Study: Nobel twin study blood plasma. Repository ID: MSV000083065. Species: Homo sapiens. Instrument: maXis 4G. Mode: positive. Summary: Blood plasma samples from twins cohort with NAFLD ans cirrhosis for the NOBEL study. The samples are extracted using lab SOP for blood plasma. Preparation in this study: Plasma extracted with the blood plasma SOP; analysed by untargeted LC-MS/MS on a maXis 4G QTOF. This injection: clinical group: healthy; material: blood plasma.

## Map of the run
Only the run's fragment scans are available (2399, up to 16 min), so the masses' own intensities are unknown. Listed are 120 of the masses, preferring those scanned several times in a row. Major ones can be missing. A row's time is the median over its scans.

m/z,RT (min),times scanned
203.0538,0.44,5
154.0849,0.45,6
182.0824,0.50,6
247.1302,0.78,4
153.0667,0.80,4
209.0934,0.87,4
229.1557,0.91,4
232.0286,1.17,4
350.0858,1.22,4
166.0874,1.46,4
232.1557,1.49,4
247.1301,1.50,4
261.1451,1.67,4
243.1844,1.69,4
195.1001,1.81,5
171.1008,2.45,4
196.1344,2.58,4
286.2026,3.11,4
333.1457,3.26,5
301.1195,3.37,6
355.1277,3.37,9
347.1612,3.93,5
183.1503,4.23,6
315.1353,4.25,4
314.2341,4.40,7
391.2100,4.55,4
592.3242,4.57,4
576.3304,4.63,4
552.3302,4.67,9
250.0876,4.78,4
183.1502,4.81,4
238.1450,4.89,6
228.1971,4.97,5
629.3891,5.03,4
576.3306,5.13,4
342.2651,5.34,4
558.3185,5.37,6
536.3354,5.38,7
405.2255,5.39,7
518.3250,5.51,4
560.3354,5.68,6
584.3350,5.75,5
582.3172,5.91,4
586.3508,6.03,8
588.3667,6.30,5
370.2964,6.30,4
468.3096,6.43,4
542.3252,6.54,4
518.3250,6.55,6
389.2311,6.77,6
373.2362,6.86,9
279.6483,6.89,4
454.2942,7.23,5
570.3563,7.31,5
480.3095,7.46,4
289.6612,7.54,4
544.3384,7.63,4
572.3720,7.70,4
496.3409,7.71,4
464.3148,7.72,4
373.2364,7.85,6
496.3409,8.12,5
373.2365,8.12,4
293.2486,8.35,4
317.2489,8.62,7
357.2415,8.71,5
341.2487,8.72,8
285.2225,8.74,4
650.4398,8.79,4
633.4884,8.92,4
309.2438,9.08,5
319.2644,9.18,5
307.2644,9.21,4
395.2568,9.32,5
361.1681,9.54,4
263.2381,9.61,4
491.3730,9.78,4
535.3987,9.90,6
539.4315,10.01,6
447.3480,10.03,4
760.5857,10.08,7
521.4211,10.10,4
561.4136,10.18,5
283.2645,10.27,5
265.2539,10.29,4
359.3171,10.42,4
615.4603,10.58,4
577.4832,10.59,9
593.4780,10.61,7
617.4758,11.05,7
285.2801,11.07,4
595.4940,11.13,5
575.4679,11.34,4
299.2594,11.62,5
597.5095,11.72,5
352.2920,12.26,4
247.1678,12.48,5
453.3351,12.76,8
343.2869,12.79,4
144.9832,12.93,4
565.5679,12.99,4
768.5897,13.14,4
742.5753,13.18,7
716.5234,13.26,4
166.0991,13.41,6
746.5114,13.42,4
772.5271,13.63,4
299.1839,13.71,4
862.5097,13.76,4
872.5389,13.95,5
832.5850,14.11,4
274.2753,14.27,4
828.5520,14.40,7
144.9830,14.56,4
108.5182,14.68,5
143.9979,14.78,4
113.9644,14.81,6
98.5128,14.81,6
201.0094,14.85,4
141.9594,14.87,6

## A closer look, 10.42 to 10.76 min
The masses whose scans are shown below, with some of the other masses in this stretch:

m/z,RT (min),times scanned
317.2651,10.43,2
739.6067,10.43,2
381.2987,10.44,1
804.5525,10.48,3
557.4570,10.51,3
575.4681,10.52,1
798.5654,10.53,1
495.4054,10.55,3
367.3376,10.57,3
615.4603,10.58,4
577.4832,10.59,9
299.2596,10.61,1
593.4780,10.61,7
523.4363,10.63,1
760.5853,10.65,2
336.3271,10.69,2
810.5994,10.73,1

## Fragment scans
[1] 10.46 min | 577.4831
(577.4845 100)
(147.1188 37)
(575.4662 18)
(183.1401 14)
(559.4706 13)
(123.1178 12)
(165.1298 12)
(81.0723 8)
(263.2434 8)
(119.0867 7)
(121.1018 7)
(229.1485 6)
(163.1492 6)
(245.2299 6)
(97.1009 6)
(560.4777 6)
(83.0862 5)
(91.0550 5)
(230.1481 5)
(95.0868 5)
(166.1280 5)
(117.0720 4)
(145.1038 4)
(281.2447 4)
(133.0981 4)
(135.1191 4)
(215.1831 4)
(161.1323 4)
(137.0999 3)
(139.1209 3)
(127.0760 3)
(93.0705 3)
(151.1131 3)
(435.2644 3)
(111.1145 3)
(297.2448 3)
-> Tentative composition C36H65O5+.

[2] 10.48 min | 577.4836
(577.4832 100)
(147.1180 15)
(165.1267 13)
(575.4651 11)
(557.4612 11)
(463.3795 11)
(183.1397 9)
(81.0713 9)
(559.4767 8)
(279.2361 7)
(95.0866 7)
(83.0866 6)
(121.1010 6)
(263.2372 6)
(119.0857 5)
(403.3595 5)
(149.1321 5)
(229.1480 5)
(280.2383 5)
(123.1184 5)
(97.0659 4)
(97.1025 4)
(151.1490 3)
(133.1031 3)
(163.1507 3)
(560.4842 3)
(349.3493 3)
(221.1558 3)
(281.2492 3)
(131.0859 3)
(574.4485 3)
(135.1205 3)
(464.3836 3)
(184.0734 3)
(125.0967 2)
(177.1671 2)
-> Tentative composition C36H65O5+.
Peaks: m/z 81.0713 C6H9+; m/z 83.0866 C6H11+; m/z 95.0866 C7H11+; m/z 97.0659 C6H9O+; m/z 97.1025 C7H13+; m/z 119.0857 C9H11+; m/z 121.1010 C9H13+; m/z 123.1184 C9H15+; m/z 125.0967 C8H13O+; m/z 131.0859 C10H11+; m/z 133.1031 C10H13+; m/z 147.1180 C11H15+; m/z 149.1321 C11H17+; m/z 151.1490 C11H19+; m/z 183.1397 C11H19O2+; m/z 221.1558 C14H21O2+; m/z 263.2372 C18H31O+; m/z 281.2492 C18H33O2+; m/z 349.3493 C24H45O+; m/z 403.3595 C27H47O2+ (loss of C9H18O3); m/z 463.3795 C29H51O4+ (loss of C7H14O); m/z 559.4767 C36H63O4+ (loss of H2O); m/z 560.4842 C36H64O4+•; m/z 577.4832 precursor

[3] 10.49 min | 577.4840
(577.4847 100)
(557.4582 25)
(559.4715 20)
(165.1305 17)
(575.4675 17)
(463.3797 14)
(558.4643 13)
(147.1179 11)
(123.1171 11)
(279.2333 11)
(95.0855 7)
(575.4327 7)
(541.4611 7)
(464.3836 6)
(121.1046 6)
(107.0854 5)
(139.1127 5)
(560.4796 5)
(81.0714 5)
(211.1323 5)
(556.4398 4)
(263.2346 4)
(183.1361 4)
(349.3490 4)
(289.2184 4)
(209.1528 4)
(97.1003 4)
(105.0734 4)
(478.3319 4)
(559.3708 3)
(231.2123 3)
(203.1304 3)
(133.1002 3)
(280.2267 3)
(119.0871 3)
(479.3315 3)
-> Tentative composition C36H65O5+.

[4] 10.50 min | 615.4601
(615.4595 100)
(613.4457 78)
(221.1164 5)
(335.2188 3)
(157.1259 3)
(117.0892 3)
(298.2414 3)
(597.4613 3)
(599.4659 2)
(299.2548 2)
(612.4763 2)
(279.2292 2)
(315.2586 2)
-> Tentative composition C36H64NaO6+.

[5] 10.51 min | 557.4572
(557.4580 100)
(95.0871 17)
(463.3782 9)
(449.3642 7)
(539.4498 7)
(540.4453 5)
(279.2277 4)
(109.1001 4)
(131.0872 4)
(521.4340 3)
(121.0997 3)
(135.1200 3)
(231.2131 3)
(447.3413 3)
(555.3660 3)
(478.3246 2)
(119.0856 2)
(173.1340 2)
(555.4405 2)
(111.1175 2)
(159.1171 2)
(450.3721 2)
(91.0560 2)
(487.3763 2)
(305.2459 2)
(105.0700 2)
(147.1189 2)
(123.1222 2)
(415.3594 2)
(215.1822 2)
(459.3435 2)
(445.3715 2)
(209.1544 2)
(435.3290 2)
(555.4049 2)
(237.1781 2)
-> Tentative composition C36H61O4+.
Peaks: m/z 95.0871 C7H11+; m/z 105.0700 C8H9+; m/z 111.1175 C8H15+; m/z 119.0856 C9H11+; m/z 131.0872 C10H11+; m/z 159.1171 C12H15+; m/z 173.1340 C13H17+; m/z 209.1544 C13H21O2+; m/z 215.1822 C16H23+; m/z 231.2131 C17H27+; m/z 415.3594 C28H47O2+ (loss of C8H14O2); m/z 445.3715 C29H49O3+ (loss of C7H12O); m/z 449.3642 C28H49O4+ (loss of C8H12); m/z 450.3721 C28H50O4+•; m/z 463.3782 C29H51O4+ (loss of C7H10); m/z 539.4498 C36H59O3+ (loss of H2O); m/z 557.4580 precursor
Ranked candidates for C36H60O4 [M+H]+: CCC=CCC=CCC=CCCCCCCC(C(=O)O)C(CCCCCCC=CCC=CCCCCC)C(=O)O (10%); CCCCCC=CCC=CCC=CCCCC(C(=O)O)C(CCCCCCC=CCC=CCCCCC)C(=O)O (7%); CCC=CCC=CCC=CCCCCCCC(C(=O)O)C(CCCCCC)CCCCCCC=CC=CC(=O)O (4%); none of these (79%)

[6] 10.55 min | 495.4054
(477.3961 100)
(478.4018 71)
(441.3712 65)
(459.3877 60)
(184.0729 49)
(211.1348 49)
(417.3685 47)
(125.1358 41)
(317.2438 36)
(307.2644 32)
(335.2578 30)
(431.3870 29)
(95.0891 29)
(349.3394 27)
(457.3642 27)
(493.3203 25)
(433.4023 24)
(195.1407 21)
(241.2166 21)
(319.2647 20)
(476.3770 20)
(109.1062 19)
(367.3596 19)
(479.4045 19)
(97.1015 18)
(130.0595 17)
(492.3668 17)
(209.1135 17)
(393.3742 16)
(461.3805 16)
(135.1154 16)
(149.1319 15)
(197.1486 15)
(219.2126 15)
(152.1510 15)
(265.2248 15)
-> Losses from the precursor: H2O to 477.3961, 2 H2O to 459.3877. By mass alone: 97.1015 C7H13+.

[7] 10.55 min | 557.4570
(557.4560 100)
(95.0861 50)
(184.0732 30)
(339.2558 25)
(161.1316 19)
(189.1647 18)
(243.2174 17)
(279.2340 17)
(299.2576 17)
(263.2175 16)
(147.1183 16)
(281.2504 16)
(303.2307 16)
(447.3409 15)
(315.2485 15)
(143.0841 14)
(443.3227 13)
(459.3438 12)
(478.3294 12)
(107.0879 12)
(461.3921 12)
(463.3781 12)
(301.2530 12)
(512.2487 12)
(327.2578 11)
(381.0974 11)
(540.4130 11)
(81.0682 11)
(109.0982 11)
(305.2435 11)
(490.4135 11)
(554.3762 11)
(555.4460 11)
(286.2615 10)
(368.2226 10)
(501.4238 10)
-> By mass alone: 147.1183 C11H15+, 95.0861 C7H11+.

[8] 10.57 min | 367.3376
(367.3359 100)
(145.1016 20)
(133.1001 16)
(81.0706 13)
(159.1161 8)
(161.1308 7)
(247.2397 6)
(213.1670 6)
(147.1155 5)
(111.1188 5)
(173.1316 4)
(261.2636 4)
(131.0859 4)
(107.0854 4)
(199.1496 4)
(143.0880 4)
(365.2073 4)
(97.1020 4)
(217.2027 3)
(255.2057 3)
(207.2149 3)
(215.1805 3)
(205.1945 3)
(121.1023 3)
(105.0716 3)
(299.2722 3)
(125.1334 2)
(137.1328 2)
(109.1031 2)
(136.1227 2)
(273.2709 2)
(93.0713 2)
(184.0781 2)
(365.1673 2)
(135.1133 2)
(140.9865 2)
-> Composition C27H43+; not identified further.

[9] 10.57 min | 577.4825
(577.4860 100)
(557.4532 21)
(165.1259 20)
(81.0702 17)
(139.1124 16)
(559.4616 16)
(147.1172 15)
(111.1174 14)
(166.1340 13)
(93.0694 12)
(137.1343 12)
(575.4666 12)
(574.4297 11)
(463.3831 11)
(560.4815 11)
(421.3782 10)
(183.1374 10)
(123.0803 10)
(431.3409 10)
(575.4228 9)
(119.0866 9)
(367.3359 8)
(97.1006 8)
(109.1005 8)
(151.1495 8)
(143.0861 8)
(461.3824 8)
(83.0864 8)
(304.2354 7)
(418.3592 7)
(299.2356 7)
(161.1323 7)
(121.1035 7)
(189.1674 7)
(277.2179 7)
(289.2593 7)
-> Tentative composition C36H65O5+. A better scan would help confirm this.

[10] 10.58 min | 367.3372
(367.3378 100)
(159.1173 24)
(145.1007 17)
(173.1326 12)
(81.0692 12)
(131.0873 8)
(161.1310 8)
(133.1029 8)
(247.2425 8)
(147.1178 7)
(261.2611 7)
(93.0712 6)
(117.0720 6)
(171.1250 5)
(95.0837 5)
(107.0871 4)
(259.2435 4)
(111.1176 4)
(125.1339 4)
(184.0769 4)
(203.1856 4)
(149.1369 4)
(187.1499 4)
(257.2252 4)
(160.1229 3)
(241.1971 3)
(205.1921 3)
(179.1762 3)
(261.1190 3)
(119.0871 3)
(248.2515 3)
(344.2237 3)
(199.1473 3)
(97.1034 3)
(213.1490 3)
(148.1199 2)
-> Composition C27H43+; not identified further. Class: Steroids and steroid derivatives.
Peaks: m/z 81.0692 C6H9+; m/z 93.0712 C7H9+; m/z 107.0871 C8H11+; m/z 111.1176 C8H15+; m/z 119.0871 C9H11+; m/z 125.1339 C9H17+; m/z 131.0873 C10H11+; m/z 133.1029 C10H13+; m/z 147.1178 C11H15+; m/z 159.1173 C12H15+; m/z 173.1326 C13H17+ (loss of C14H26); m/z 187.1499 C14H19+ (loss of C13H24); m/z 241.1971 C18H25+ (loss of C9H18); m/z 247.2425 C18H31+ (loss of C9H12); m/z 259.2435 C19H31+ (loss of C8H12); m/z 261.2611 C19H33+ (loss of C8H10); m/z 367.3378 precursor

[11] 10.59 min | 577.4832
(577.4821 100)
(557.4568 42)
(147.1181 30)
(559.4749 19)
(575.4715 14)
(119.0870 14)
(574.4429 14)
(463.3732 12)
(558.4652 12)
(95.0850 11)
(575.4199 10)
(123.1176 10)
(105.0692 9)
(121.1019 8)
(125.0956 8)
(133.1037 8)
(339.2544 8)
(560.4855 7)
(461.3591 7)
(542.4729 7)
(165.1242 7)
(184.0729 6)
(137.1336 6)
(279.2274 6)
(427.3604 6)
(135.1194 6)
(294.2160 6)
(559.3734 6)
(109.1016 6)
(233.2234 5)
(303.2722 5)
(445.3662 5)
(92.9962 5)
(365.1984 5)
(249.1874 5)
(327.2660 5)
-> Composition C36H65O5+; not identified further.

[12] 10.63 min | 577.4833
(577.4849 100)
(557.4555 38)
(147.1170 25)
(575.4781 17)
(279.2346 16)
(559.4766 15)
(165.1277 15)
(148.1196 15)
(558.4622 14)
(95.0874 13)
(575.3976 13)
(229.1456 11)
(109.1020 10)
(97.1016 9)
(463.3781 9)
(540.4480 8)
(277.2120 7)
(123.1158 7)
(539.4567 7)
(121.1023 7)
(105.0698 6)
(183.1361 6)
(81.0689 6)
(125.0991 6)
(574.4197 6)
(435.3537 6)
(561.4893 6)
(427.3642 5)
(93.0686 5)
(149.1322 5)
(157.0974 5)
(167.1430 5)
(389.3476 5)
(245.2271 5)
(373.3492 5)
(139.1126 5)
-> Tentative composition C36H65O5+.

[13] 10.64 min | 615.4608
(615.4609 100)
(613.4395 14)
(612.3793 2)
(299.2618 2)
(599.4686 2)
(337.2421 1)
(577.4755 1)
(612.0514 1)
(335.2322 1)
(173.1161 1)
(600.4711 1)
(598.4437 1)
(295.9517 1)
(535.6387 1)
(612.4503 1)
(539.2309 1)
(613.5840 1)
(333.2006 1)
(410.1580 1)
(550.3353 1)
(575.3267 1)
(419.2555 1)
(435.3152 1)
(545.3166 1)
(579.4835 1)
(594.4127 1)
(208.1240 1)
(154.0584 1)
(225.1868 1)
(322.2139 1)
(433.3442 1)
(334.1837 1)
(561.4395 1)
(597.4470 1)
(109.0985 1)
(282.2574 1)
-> Tentative composition C36H64NaO6+.

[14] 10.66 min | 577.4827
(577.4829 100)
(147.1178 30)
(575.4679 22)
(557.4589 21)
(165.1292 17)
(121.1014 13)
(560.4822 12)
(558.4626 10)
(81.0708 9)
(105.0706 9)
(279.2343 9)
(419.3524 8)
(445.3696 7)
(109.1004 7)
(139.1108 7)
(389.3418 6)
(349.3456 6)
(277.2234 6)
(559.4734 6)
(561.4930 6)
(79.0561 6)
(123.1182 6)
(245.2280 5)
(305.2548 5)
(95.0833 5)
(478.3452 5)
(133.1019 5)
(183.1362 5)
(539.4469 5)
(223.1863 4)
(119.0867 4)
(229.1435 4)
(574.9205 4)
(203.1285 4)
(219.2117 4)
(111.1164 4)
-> Tentative composition C36H65O5+.
Peaks: m/z 81.0708 C6H9+; m/z 105.0706 C8H9+; m/z 111.1164 C8H15+; m/z 119.0867 C9H11+; m/z 121.1014 C9H13+; m/z 123.1182 C9H15+; m/z 133.1019 C10H13+; m/z 147.1178 C11H15+; m/z 165.1292 C11H17O+; m/z 203.1285 C10H19O4+; m/z 219.2117 C16H27+; m/z 229.1435 C12H21O4+; m/z 245.2280 C18H29+; m/z 279.2343 C18H31O2+; m/z 389.3418 C26H45O2+ (loss of C10H20O3); m/z 419.3524 C27H47O3+ (loss of C9H18O2); m/z 445.3696 C29H49O3+ (loss of C7H16O2); m/z 559.4734 C36H63O4+ (loss of H2O); m/z 560.4822 C36H64O4+•; m/z 577.4829 precursor

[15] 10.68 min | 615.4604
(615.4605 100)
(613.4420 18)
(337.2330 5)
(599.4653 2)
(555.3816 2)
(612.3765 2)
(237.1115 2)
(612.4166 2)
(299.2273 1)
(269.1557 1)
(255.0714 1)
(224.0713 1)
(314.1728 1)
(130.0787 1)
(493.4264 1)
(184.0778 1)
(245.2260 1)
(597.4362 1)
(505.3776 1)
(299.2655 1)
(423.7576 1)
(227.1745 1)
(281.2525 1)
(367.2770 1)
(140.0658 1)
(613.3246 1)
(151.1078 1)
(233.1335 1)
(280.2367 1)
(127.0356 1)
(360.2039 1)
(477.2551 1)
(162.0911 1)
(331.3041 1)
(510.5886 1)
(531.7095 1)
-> Tentative composition C36H64NaO6+. A better scan would help confirm this.

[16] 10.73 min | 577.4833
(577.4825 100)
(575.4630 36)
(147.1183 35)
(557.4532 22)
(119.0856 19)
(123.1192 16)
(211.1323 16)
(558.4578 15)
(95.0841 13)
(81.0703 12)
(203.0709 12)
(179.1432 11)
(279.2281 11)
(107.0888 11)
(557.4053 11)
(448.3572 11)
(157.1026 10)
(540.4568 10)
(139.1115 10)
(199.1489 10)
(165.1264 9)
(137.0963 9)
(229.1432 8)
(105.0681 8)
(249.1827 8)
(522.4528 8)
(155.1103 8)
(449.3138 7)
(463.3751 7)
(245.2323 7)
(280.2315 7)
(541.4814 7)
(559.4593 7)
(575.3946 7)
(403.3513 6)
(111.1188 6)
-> Tentative composition C36H65O5+. A better scan would help confirm this.

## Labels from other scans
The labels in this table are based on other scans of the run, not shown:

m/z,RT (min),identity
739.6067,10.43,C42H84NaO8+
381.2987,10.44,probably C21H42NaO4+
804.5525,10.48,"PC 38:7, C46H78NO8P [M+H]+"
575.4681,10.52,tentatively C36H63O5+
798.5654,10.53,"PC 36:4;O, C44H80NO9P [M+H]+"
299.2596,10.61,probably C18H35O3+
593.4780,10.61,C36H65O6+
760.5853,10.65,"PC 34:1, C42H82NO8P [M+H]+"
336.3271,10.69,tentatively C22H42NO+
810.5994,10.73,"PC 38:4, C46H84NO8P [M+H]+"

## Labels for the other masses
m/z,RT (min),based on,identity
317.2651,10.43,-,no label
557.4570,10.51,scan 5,tentatively C36H61O4+
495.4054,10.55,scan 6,no label
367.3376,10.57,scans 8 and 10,probably C27H43+
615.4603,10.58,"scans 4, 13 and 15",tentatively C36H64NaO6+
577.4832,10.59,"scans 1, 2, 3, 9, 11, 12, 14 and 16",tentatively C36H65O5+
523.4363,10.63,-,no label